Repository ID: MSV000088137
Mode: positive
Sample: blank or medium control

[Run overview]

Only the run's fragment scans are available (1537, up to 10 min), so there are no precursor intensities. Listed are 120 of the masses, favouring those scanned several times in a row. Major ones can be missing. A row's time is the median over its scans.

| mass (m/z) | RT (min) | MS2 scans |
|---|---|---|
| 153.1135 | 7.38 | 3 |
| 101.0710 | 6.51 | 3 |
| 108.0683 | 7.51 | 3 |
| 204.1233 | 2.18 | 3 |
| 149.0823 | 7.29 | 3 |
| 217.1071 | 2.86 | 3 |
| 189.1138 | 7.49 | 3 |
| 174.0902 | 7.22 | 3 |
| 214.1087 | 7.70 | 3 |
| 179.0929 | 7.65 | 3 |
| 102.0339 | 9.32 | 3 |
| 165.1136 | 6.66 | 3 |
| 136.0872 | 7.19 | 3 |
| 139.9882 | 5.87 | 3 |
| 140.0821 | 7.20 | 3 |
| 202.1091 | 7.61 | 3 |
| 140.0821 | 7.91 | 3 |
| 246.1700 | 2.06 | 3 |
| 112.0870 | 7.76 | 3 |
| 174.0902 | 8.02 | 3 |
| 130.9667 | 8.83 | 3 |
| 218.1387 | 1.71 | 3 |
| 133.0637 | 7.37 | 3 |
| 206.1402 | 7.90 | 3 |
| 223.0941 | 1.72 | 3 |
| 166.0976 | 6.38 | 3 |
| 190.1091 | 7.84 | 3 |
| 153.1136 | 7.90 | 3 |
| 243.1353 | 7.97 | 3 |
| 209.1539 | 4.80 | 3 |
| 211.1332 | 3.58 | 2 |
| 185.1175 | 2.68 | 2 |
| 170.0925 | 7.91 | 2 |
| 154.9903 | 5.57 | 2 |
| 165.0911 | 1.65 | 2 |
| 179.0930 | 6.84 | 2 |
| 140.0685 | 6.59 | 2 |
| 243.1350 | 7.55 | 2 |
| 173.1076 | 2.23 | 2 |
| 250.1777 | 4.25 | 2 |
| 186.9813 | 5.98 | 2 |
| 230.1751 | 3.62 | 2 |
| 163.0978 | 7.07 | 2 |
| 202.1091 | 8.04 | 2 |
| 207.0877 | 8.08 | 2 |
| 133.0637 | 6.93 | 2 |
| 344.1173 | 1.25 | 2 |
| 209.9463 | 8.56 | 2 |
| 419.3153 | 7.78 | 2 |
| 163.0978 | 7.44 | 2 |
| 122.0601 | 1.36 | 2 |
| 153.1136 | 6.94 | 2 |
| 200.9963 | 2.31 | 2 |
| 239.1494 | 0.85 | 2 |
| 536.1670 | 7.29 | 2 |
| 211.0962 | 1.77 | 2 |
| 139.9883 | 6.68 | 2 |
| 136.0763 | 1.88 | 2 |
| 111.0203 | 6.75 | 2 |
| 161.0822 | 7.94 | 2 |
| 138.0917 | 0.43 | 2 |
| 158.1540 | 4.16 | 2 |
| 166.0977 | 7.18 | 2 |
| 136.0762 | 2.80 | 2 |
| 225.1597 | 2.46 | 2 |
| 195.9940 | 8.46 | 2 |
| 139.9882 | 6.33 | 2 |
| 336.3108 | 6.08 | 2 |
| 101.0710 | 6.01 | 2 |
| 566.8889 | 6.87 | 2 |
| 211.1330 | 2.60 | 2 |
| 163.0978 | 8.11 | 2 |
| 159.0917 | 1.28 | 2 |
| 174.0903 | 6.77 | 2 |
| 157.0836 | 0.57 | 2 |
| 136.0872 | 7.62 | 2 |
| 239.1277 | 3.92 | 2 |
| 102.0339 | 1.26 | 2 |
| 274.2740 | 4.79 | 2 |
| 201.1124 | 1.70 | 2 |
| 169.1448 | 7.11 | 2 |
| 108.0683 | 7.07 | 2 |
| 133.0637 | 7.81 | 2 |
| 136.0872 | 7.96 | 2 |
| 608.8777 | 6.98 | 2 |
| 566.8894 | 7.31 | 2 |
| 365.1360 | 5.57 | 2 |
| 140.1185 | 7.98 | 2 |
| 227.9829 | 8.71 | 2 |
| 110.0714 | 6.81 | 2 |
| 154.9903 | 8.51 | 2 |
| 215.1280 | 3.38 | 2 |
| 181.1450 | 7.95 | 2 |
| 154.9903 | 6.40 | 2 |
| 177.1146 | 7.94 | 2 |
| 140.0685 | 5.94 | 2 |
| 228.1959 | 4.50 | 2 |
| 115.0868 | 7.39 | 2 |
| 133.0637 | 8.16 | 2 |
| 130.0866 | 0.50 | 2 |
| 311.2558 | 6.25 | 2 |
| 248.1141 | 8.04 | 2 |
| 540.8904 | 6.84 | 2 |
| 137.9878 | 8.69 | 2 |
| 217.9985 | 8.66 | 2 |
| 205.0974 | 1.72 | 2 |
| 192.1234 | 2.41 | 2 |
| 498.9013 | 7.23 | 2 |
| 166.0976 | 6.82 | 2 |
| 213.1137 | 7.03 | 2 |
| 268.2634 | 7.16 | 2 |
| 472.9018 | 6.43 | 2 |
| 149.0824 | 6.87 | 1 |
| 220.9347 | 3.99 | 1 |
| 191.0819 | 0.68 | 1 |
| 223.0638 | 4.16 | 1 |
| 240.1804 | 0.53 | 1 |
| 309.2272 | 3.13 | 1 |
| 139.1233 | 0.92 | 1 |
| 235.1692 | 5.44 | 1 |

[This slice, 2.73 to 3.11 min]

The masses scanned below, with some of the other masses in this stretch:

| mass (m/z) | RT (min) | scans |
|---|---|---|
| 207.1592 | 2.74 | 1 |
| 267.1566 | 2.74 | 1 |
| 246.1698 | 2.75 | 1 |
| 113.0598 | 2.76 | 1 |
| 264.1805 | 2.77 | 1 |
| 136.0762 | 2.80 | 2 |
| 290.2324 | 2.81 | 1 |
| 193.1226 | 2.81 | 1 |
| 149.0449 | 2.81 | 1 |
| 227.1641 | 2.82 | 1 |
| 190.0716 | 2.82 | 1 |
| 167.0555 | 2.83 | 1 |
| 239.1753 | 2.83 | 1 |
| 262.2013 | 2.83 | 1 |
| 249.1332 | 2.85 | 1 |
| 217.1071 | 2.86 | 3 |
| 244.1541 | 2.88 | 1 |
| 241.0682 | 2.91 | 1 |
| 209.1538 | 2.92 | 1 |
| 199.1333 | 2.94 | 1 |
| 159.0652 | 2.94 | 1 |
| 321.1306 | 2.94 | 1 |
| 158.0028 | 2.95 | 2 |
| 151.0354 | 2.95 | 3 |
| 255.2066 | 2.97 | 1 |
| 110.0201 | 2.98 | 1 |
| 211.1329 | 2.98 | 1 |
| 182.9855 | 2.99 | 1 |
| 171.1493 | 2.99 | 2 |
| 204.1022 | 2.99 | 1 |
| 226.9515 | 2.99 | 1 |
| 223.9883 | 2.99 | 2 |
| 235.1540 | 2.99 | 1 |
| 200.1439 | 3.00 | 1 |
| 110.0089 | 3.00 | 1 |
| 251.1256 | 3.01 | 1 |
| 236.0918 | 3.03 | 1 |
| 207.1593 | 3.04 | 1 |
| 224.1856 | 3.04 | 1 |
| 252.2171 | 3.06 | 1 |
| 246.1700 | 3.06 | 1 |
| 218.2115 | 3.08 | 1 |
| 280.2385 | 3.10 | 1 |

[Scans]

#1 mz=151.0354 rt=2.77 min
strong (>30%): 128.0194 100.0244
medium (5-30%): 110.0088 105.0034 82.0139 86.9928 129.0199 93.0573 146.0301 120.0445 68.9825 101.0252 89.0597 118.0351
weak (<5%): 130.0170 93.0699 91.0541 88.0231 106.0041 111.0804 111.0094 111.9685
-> Likely magnesium adduct ion: MgC5H7N2O2+. Estimated probability 0.79.

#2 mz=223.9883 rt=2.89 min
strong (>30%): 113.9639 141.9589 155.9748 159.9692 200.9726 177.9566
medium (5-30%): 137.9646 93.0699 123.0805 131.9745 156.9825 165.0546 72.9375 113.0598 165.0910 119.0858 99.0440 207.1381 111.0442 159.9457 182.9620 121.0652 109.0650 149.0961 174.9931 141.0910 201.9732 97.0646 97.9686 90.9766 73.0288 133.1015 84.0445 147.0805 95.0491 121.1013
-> Reads as inorganic or metal-containing ion. This scan alone may not settle the call. Estimated probability 0.78.

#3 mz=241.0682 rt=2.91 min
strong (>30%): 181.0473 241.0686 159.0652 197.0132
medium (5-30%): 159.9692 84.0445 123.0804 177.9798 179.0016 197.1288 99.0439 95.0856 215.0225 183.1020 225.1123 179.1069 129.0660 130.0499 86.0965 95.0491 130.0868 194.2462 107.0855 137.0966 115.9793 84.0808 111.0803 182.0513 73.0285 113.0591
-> Mass differences fit C2H4O2 to 181.0473. Tentatively triacetin, CC(=O)OCC(COC(C)=O)OC(C)=O (C9H14O6, [M+Na]+). Estimated probability 0.57.
Possible structures for C9H14O6 [M+Na]+ (probability): triacetin, CC(=O)OCC(COC(C)=O)OC(C)=O (0.57); none of these (0.43)

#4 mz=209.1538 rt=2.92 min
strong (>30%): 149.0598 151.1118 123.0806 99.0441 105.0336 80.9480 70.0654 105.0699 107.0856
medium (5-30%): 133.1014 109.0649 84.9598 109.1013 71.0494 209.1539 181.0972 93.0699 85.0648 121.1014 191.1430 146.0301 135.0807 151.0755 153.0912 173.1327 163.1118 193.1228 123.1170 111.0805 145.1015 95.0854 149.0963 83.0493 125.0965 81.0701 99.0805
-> Mass differences fit H2O to 191.1430, 2 H2O to 173.1327, C2H6O to 163.1118, C4H8 to 153.0912. By mass alone: 133.1014 C10H13+, 109.1013 C8H13+, 109.0649 C7H9O+, 107.0856 C8H11+, 105.0699 C8H9+. No formula scored well. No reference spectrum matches.

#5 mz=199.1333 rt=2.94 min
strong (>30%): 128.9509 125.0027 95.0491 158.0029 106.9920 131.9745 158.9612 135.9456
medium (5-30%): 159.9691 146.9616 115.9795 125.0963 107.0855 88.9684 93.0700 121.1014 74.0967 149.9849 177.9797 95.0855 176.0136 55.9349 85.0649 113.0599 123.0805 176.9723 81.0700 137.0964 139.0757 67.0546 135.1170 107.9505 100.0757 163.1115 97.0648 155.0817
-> Mass differences fit CH2O2 + H2O to 135.1170. Tentative composition C11H19O3+. Much of the strong signal is not assigned to this ion.

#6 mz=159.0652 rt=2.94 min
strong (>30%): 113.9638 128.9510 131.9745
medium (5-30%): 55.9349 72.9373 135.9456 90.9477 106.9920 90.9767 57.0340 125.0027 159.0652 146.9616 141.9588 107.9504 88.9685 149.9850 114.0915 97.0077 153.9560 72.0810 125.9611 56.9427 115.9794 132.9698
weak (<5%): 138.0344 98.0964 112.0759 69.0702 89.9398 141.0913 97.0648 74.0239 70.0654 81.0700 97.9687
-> Ion formula C7H11O4+; adduct and structure open. This scan alone may not settle the call. Much of the strong signal is not assigned to this ion.

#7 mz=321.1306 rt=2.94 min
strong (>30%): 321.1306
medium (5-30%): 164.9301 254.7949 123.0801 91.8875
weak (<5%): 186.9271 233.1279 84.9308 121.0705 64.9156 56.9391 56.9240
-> Ion formula C15H22NaO6+; adduct and structure open. Another ion of the same compound would help confirm this.

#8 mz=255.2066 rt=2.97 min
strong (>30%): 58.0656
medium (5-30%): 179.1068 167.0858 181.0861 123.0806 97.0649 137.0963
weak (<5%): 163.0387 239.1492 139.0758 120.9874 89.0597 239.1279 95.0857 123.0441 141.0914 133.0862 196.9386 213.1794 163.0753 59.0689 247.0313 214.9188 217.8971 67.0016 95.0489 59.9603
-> Tentative composition C14H27N2O2+. Estimated probability 0.78.

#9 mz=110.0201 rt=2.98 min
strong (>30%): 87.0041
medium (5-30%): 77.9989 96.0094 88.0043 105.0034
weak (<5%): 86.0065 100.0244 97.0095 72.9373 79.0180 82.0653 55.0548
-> Reads as inorganic or metal-containing ion. This scan alone may not settle the call. Estimated probability 0.89.

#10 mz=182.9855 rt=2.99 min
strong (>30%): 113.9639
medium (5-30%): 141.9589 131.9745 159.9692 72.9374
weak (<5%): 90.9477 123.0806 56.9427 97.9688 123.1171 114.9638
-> Reads as inorganic or metal-containing ion. Estimated probability 0.80.

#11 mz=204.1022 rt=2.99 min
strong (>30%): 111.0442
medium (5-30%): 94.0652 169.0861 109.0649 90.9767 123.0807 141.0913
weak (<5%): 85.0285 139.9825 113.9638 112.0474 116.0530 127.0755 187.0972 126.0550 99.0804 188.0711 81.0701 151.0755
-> Likely formula C12H13NO2 ([M+H]+, ion C12H14NO2+). Estimated probability 0.85.
Possible structures for C12H13NO2 [M+H]+ (probability): [5-(anilinomethyl)furan-2-yl]methanol, OCc1ccc(CNc2ccccc2)o1 (0.11); none of these (0.89)

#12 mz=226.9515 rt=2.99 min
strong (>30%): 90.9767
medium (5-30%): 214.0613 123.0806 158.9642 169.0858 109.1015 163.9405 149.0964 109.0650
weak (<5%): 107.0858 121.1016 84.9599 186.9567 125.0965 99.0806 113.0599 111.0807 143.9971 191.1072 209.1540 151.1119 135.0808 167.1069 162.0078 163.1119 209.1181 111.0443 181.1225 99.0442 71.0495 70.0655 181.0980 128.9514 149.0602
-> No formula scored well. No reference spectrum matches.

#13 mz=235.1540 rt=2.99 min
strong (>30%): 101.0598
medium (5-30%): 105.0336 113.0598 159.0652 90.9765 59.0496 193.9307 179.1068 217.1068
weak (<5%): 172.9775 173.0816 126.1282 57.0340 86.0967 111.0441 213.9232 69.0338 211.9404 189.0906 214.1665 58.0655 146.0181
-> Tentative composition C11H23O5+. Estimated probability 0.64.

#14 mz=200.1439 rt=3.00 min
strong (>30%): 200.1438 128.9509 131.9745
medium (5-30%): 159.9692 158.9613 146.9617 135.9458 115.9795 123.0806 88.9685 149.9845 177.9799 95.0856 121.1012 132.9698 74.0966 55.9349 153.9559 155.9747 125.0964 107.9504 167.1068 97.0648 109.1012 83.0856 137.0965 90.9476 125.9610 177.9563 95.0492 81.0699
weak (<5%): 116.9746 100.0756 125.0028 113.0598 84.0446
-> Reads as inorganic or metal-containing ion. Estimated probability 0.80.

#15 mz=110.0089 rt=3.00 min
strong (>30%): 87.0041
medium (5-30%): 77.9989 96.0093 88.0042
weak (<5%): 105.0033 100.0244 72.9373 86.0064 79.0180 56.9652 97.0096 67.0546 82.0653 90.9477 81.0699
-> Likely magnesium adduct ion: MgC3H4NO2+. Estimated probability 0.94.

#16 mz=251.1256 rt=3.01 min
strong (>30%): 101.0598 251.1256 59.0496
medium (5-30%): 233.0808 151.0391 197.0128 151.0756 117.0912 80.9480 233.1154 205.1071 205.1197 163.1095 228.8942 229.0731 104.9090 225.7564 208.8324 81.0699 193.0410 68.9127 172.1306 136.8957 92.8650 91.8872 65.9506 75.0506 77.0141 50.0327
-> By mass alone: 117.0912 C6H13O2+, 81.0699 C6H9+, 59.0496 C3H7O+. No formula scored well. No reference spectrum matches.

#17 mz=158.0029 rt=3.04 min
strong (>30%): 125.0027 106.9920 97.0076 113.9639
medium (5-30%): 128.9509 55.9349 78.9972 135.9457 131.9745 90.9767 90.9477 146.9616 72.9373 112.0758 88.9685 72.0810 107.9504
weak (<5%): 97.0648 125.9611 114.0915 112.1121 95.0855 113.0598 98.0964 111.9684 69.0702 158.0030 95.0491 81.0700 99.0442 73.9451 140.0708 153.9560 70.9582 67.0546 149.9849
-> No formula scored well. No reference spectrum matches.

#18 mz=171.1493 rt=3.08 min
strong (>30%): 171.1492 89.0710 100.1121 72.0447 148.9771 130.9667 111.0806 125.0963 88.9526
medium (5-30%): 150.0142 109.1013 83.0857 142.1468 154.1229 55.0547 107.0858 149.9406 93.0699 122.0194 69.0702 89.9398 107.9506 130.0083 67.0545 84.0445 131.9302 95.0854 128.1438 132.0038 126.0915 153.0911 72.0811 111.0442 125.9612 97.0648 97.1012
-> Mass differences fit NH3 to 154.1229, HNCO to 128.1438, C2H7N to 126.0915. Likely formula C9H18N2O ([M+H]+, ion C9H19N2O+). Estimated probability 0.82.

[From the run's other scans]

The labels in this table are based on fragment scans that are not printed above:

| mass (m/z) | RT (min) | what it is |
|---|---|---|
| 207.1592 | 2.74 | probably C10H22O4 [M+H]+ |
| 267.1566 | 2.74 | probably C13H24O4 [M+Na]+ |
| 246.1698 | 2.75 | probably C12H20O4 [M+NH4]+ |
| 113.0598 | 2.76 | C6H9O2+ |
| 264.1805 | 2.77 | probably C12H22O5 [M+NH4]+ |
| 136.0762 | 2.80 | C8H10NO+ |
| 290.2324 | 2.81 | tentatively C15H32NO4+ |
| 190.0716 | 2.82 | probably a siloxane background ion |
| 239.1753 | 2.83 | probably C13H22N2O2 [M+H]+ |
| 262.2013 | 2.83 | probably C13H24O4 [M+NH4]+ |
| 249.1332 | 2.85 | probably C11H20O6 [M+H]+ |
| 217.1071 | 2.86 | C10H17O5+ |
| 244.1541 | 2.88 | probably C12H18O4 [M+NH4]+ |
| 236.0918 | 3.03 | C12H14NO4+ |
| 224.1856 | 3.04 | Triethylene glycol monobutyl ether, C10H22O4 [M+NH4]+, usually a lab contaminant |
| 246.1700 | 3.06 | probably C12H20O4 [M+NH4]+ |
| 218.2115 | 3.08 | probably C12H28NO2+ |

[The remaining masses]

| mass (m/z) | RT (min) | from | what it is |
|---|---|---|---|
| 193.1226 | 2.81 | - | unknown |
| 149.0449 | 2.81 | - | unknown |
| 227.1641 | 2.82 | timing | probably [M+H-H2O]+ of the molecule that gives 262.2013 (C13H24O4) |
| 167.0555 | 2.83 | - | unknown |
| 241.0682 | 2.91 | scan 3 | tentatively triacetin, C9H14O6 [M+Na]+ |
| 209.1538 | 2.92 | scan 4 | unknown |
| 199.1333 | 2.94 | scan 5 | tentatively C11H19O3+ (the spectrum may be mixed) |
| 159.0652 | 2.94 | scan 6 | probably C7H11O4+ (the spectrum may be mixed) |
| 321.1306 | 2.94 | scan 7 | probably C15H22NaO6+ |
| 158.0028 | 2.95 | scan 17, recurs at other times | unknown (perhaps background, or a peak's tail) |
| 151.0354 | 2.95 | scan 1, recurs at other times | probably a magnesium adduct ion (perhaps background, or a peak's tail) |
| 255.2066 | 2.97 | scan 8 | tentatively C14H27N2O2+ |
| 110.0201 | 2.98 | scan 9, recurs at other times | probably an inorganic or metal-containing ion (perhaps background, or a peak's tail) |
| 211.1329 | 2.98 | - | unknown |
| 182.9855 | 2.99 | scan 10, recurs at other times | probably an inorganic or metal-containing ion (perhaps background, or a peak's tail) |
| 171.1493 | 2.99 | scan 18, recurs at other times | probably C9H18N2O [M+H]+ (perhaps background, or a peak's tail) |
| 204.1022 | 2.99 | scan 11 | probably C12H13NO2 [M+H]+ |
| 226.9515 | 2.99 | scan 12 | unknown |
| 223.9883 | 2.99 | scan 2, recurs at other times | probably an inorganic or metal-containing ion (perhaps background, or a peak's tail) |
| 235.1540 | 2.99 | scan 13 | tentatively C11H23O5+ |
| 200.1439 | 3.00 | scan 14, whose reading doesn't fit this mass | unknown |
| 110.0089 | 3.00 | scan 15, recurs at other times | probably a magnesium adduct ion (perhaps background, or a peak's tail) |
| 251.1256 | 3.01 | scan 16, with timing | probably [M+Na]+ of the molecule that gives 246.1700 (C12H20O4) |
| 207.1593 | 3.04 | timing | probably [M+H]+ of the molecule that gives 224.1856 (Triethylene glycol monobutyl ether), usually a lab contaminant |
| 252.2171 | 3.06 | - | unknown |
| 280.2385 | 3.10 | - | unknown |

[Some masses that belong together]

- At 2.83 min, 2 masses probably come from one molecule, C13H24O4: 262.2013 [M+NH4]+ and 227.1641 [M+H-H2O]+.
- At 3.04 min, 2 masses probably come from one molecule, Triethylene glycol monobutyl ether (C10H22O4), usually a lab contaminant: 224.1856 [M+NH4]+ and 207.1593 [M+H]+.
- At 3.06 min, 2 masses probably come from one molecule, C12H20O4: 246.1700 [M+NH4]+ and 251.1256 [M+Na]+.